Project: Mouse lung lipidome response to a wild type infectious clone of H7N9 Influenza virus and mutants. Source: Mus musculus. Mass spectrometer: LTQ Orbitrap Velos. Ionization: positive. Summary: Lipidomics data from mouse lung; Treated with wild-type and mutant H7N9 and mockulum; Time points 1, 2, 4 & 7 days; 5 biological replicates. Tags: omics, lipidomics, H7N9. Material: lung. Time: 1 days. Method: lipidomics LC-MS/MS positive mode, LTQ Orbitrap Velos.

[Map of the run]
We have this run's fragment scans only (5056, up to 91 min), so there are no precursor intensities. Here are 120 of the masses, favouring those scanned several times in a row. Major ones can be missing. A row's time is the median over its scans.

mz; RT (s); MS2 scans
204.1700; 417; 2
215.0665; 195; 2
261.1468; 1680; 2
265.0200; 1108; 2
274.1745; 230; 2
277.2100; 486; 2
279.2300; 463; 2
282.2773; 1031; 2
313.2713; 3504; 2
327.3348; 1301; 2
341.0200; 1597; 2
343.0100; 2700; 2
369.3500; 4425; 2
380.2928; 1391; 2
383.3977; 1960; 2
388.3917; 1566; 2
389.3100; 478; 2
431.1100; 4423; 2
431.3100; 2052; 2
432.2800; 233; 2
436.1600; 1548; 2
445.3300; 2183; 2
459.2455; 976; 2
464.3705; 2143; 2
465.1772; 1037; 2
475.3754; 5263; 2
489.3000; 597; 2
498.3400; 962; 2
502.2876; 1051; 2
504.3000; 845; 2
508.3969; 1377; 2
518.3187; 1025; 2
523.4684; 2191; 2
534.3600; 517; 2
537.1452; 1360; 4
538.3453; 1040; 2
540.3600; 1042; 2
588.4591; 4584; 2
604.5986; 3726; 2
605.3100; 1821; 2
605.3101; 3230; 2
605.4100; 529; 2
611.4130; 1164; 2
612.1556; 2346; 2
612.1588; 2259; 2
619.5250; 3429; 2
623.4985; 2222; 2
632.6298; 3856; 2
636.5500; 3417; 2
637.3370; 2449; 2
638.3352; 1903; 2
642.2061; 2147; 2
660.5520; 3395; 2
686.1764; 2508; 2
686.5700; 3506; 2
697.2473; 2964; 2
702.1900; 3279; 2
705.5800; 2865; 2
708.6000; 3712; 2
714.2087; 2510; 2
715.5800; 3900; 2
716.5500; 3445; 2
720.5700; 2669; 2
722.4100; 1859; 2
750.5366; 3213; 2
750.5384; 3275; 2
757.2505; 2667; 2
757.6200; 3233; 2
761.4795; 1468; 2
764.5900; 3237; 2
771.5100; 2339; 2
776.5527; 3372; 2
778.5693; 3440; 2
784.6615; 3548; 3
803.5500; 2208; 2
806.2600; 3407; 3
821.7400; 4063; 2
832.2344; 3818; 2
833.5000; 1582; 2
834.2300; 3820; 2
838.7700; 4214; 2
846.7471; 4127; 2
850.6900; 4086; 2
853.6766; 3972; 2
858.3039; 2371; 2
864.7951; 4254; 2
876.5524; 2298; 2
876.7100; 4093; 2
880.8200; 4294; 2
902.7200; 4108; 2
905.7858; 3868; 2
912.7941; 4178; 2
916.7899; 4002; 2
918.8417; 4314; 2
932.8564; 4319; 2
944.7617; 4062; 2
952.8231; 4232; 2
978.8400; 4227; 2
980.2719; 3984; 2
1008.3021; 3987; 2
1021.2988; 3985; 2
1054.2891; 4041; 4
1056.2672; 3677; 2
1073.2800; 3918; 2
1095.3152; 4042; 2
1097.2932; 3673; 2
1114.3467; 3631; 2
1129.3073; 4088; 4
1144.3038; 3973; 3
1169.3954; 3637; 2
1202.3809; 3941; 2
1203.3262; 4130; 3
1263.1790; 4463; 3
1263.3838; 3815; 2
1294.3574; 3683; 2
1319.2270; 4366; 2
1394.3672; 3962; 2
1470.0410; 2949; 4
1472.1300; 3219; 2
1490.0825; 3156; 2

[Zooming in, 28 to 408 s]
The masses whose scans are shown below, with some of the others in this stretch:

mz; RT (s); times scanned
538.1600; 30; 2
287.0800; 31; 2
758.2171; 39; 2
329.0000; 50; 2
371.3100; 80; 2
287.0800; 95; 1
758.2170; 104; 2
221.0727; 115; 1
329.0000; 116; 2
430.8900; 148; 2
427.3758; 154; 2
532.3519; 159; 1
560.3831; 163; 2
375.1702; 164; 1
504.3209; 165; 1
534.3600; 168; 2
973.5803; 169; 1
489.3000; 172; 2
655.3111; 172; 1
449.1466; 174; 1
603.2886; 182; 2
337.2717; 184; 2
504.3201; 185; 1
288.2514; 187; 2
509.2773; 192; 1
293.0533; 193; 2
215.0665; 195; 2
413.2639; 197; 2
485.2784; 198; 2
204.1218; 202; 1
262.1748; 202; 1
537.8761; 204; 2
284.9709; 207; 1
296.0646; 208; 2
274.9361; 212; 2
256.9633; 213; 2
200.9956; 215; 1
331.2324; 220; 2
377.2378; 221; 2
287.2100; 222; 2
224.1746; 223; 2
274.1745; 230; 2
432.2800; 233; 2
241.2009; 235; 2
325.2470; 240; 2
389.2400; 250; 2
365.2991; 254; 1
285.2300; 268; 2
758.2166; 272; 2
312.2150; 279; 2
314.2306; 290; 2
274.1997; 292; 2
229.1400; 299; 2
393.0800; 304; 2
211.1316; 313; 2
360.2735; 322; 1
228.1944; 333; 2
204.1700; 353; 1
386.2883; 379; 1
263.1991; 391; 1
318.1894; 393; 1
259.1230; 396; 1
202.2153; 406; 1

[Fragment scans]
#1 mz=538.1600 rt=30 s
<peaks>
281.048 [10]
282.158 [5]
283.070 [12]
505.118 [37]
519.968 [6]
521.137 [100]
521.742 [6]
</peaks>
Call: Ranked ion formulas (unconfirmed): C27H28N3O7S+ 0.22; C21H29N3NaO12+ 0.08.

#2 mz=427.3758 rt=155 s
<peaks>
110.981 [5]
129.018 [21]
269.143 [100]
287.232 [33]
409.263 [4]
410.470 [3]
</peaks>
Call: The ion is C26H51O4+. A better scan would help confirm this. Much of the strong signal is not assigned to this ion.

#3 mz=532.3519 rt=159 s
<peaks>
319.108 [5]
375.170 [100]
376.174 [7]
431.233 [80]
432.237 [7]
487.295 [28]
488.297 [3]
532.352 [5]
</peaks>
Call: Losses from the precursor: C2H7N to 487.295. Ranked ion formulas (unconfirmed): C31H51NO4P+ 0.14.

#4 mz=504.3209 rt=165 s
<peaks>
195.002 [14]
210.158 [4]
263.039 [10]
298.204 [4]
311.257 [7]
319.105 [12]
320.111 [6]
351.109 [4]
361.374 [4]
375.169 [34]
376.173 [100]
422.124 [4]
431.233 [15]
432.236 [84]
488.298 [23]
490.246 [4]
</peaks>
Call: Best ion formula, uncertain: C29H47NO4P+. Another ion of the same compound would help confirm this. Much of the strong signal is not assigned to this ion.

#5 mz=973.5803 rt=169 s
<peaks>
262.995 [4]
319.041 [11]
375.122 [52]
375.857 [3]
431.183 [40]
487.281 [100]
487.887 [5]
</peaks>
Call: Ion C58H87O8P2+, likely [2M+H]+ of C29H43O4P; structure open. Another ion of the same compound would help confirm this.
Annotated peaks:
- 375.122: C23H19O5+
- 431.183: C27H27O5+

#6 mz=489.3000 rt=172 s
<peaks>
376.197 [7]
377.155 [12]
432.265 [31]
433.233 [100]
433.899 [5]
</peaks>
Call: Best ion formula, uncertain: C29H44O4P+. The selected precursor is its M+2 isotope peak.

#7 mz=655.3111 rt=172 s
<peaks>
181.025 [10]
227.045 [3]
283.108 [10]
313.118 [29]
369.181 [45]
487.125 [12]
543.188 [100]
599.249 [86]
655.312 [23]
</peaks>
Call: Losses from the precursor: C4H8 to 599.249. Ranked ion formulas (unconfirmed): C40H44N2NaO5+ 0.24.

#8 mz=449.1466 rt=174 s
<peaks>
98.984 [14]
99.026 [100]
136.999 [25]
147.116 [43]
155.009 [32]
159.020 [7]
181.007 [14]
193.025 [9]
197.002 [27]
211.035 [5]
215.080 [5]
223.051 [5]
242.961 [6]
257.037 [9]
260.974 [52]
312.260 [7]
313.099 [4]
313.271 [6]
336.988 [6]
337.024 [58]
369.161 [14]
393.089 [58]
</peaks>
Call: Best ion formula, uncertain: C19H31O8P2+. A better scan would help confirm this.

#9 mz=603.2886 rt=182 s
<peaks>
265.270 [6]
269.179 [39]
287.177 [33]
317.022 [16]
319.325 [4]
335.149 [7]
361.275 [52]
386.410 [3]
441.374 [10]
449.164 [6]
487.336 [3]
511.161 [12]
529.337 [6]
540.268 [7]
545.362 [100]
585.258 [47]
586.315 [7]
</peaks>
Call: Best ion formula, uncertain: C29H48O11P+. A better scan would help confirm this. Much of the strong signal is not assigned to this ion.

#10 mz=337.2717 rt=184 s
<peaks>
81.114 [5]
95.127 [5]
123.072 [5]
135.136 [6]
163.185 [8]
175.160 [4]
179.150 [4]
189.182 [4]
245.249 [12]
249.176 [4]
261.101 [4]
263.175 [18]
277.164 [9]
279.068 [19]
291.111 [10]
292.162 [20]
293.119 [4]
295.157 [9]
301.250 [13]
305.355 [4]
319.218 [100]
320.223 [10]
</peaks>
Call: Best ion formula, uncertain: C21H37O3+. Much of the strong signal is not assigned to this ion.

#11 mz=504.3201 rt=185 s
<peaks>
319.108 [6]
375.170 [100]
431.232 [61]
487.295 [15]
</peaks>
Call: Best ion formula, uncertain: C29H47NO4P+.
Annotated peaks:
- 319.108: C17H20O4P+ (C12H27N lost)
- 375.170: C21H28O4P+ (C8H19N lost)
- 431.232: C25H36O4P+ (C4H11N lost)
- 487.295: C29H44O4P+ (NH3 lost)
Chance of each structure for C29H43O4P [M+NH4]+:
- CC(C)(C)c1cc2c(c(C(C)(C)C)c1)OP(=O)(O)Oc1c(cc(C(C)(C)C)cc1C(C)(C)C)C2, p=0.29
- other, p=0.71

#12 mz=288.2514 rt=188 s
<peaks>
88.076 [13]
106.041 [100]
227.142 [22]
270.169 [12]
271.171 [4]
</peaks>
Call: Best ion formula, uncertain: C16H34NO3+. A better scan would help confirm this.

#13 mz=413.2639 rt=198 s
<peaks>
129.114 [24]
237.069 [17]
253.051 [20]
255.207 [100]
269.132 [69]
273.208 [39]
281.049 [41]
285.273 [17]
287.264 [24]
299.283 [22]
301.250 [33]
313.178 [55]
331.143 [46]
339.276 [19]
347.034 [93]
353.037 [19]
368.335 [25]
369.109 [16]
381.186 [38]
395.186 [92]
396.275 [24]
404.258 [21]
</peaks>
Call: The ion is C24H38NaO4+. A better scan would help confirm this.

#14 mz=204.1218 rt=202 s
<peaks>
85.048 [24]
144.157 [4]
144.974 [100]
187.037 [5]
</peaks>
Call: Best ion formula, uncertain: C9H18NO4+. A better scan would help confirm this. Much of the strong signal is not assigned to this ion.

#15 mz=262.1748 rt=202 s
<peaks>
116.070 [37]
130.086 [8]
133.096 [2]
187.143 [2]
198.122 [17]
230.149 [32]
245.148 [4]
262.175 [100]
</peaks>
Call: Ion C11H24N3O4+, likely [M+H]+ of C11H23N3O4; structure open.
Annotated peaks:
- 116.070: C5H10NO2+ (C6H14N2O2 lost)
- 130.086: C6H12NO2+ (C5H12N2O2 lost)
- 133.096: C5H13N2O2+ (C6H11NO2 lost)
- 187.143: C9H19N2O2+ (C2H5NO2 lost)
- 198.122: C9H16N3O2+
- 230.149: C10H20N3O3+ (CH4O lost)
- 245.148: C11H21N2O4+ (NH3 lost)
- 262.175: C11H24N3O4+ precursor
Chance of each structure for C11H23N3O4 [M+H]+:
- COC(=O)NCCCCNCCCNC(=O)OC (in silico), p=0.22
- other, p=0.78

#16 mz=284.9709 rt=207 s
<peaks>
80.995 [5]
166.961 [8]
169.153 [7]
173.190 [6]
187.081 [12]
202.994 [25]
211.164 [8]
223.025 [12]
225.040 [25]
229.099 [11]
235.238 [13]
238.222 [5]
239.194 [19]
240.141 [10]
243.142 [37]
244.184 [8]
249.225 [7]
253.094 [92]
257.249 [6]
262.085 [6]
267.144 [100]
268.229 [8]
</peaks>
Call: Likely inorganic or metal-containing ion. A better scan would help confirm this.

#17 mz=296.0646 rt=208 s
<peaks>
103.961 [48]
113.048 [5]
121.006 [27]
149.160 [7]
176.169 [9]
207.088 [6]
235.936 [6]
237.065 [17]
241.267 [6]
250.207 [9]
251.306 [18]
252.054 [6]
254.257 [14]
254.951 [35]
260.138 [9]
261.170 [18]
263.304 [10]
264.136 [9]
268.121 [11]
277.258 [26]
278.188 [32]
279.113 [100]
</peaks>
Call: Best ion formula, uncertain: C8H20KNO6P+. A better scan would help confirm this. Much of the strong signal is not assigned to this ion.

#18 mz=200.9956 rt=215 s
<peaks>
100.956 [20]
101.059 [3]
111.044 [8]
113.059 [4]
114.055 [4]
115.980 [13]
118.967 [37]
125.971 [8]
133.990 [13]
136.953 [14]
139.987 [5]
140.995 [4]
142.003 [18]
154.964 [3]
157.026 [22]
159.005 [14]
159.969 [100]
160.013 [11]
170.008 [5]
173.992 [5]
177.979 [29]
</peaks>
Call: Ranked ion formulas (unconfirmed): C6H5N2O4S+ 0.24.

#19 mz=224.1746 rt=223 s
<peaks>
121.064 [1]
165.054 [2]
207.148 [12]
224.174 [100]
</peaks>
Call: Ion C12H22N3O+, likely [M+H]+ of C12H21N3O; structure open.
Annotated peaks:
- 121.064: C8H9O+ (C4H13N3 lost)
- 207.148: C12H19N2O+ (NH3 lost)
- 224.174: C12H22N3O+ precursor

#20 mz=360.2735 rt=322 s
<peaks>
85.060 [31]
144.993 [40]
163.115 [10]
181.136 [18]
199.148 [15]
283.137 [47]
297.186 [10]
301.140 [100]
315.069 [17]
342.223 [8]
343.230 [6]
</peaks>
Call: Best ion formula, uncertain: C19H38NO5+. A better scan would help confirm this. Much of the strong signal is not assigned to this ion.

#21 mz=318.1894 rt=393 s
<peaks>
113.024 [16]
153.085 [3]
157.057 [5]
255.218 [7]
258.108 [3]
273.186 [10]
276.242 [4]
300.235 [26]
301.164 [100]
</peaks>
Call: Losses from the precursor: NH3 to 301.164. Ranked ion formulas (unconfirmed): C15H28NO6+ 0.31.

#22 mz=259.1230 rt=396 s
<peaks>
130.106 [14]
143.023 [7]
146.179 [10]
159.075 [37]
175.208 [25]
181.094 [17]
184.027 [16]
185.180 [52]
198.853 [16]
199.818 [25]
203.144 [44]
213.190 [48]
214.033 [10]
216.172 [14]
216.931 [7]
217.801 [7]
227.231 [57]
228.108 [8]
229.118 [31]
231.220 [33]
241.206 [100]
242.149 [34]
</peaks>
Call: No confident match or formula.

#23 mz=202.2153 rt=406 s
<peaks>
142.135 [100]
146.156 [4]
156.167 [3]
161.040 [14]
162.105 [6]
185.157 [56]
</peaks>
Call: The ion is C12H28NO+.

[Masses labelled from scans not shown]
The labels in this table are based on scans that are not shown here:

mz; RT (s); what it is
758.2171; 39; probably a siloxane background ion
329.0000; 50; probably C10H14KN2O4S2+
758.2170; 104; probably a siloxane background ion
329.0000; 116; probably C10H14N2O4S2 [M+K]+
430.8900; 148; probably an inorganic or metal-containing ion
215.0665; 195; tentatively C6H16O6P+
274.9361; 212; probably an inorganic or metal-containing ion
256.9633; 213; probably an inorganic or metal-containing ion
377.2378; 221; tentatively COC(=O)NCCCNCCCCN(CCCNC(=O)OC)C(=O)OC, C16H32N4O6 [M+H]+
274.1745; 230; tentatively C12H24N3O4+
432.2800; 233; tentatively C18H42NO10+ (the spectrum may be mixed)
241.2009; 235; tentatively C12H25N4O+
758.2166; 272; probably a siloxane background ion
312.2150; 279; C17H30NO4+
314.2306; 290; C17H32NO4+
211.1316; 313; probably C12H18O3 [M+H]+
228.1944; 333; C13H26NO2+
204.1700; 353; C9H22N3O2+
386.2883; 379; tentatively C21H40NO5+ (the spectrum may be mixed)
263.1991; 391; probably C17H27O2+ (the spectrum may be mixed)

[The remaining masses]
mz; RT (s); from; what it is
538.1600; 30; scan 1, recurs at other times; no label (perhaps background, or a peak's tail)
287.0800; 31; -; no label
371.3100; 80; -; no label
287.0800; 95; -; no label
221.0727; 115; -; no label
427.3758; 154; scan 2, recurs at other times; probably C26H51O4+ (the spectrum may be mixed) (perhaps background, or a peak's tail)
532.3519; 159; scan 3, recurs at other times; no label (perhaps background, or a peak's tail)
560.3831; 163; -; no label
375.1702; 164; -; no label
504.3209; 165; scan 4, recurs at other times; tentatively C29H47NO4P+ (the spectrum may be mixed) (perhaps background, or a peak's tail)
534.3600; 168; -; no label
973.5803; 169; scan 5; probably C29H43O4P [2M+H]+
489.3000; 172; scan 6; perhaps an isotope peak of C29H44O4P+
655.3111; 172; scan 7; no label
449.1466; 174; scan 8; tentatively C19H31O8P2+
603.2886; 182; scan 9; tentatively C29H48O11P+ (the spectrum may be mixed)
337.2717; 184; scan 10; tentatively C21H37O3+ (the spectrum may be mixed)
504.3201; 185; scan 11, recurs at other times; tentatively C29H47NO4P+ (perhaps background, or a peak's tail)
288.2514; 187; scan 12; tentatively C16H34NO3+
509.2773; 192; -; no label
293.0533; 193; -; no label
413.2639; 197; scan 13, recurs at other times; probably C24H38NaO4+ (perhaps background, or a peak's tail)
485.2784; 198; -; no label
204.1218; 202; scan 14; tentatively C9H18NO4+ (the spectrum may be mixed)
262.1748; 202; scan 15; probably C11H23N3O4 [M+H]+
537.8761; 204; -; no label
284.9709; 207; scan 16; probably an inorganic or metal-containing ion
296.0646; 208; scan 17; tentatively C8H20KNO6P+ (the spectrum may be mixed)
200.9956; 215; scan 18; no label
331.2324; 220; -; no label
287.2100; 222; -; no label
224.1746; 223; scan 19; probably C12H21N3O [M+H]+
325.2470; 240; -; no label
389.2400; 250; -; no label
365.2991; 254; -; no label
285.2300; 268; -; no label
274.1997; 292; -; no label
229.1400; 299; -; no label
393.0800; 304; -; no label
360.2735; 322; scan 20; tentatively C19H38NO5+ (the spectrum may be mixed)
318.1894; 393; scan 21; no label
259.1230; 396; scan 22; no label
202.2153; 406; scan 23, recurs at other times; C12H28NO+ (perhaps background, or a peak's tail)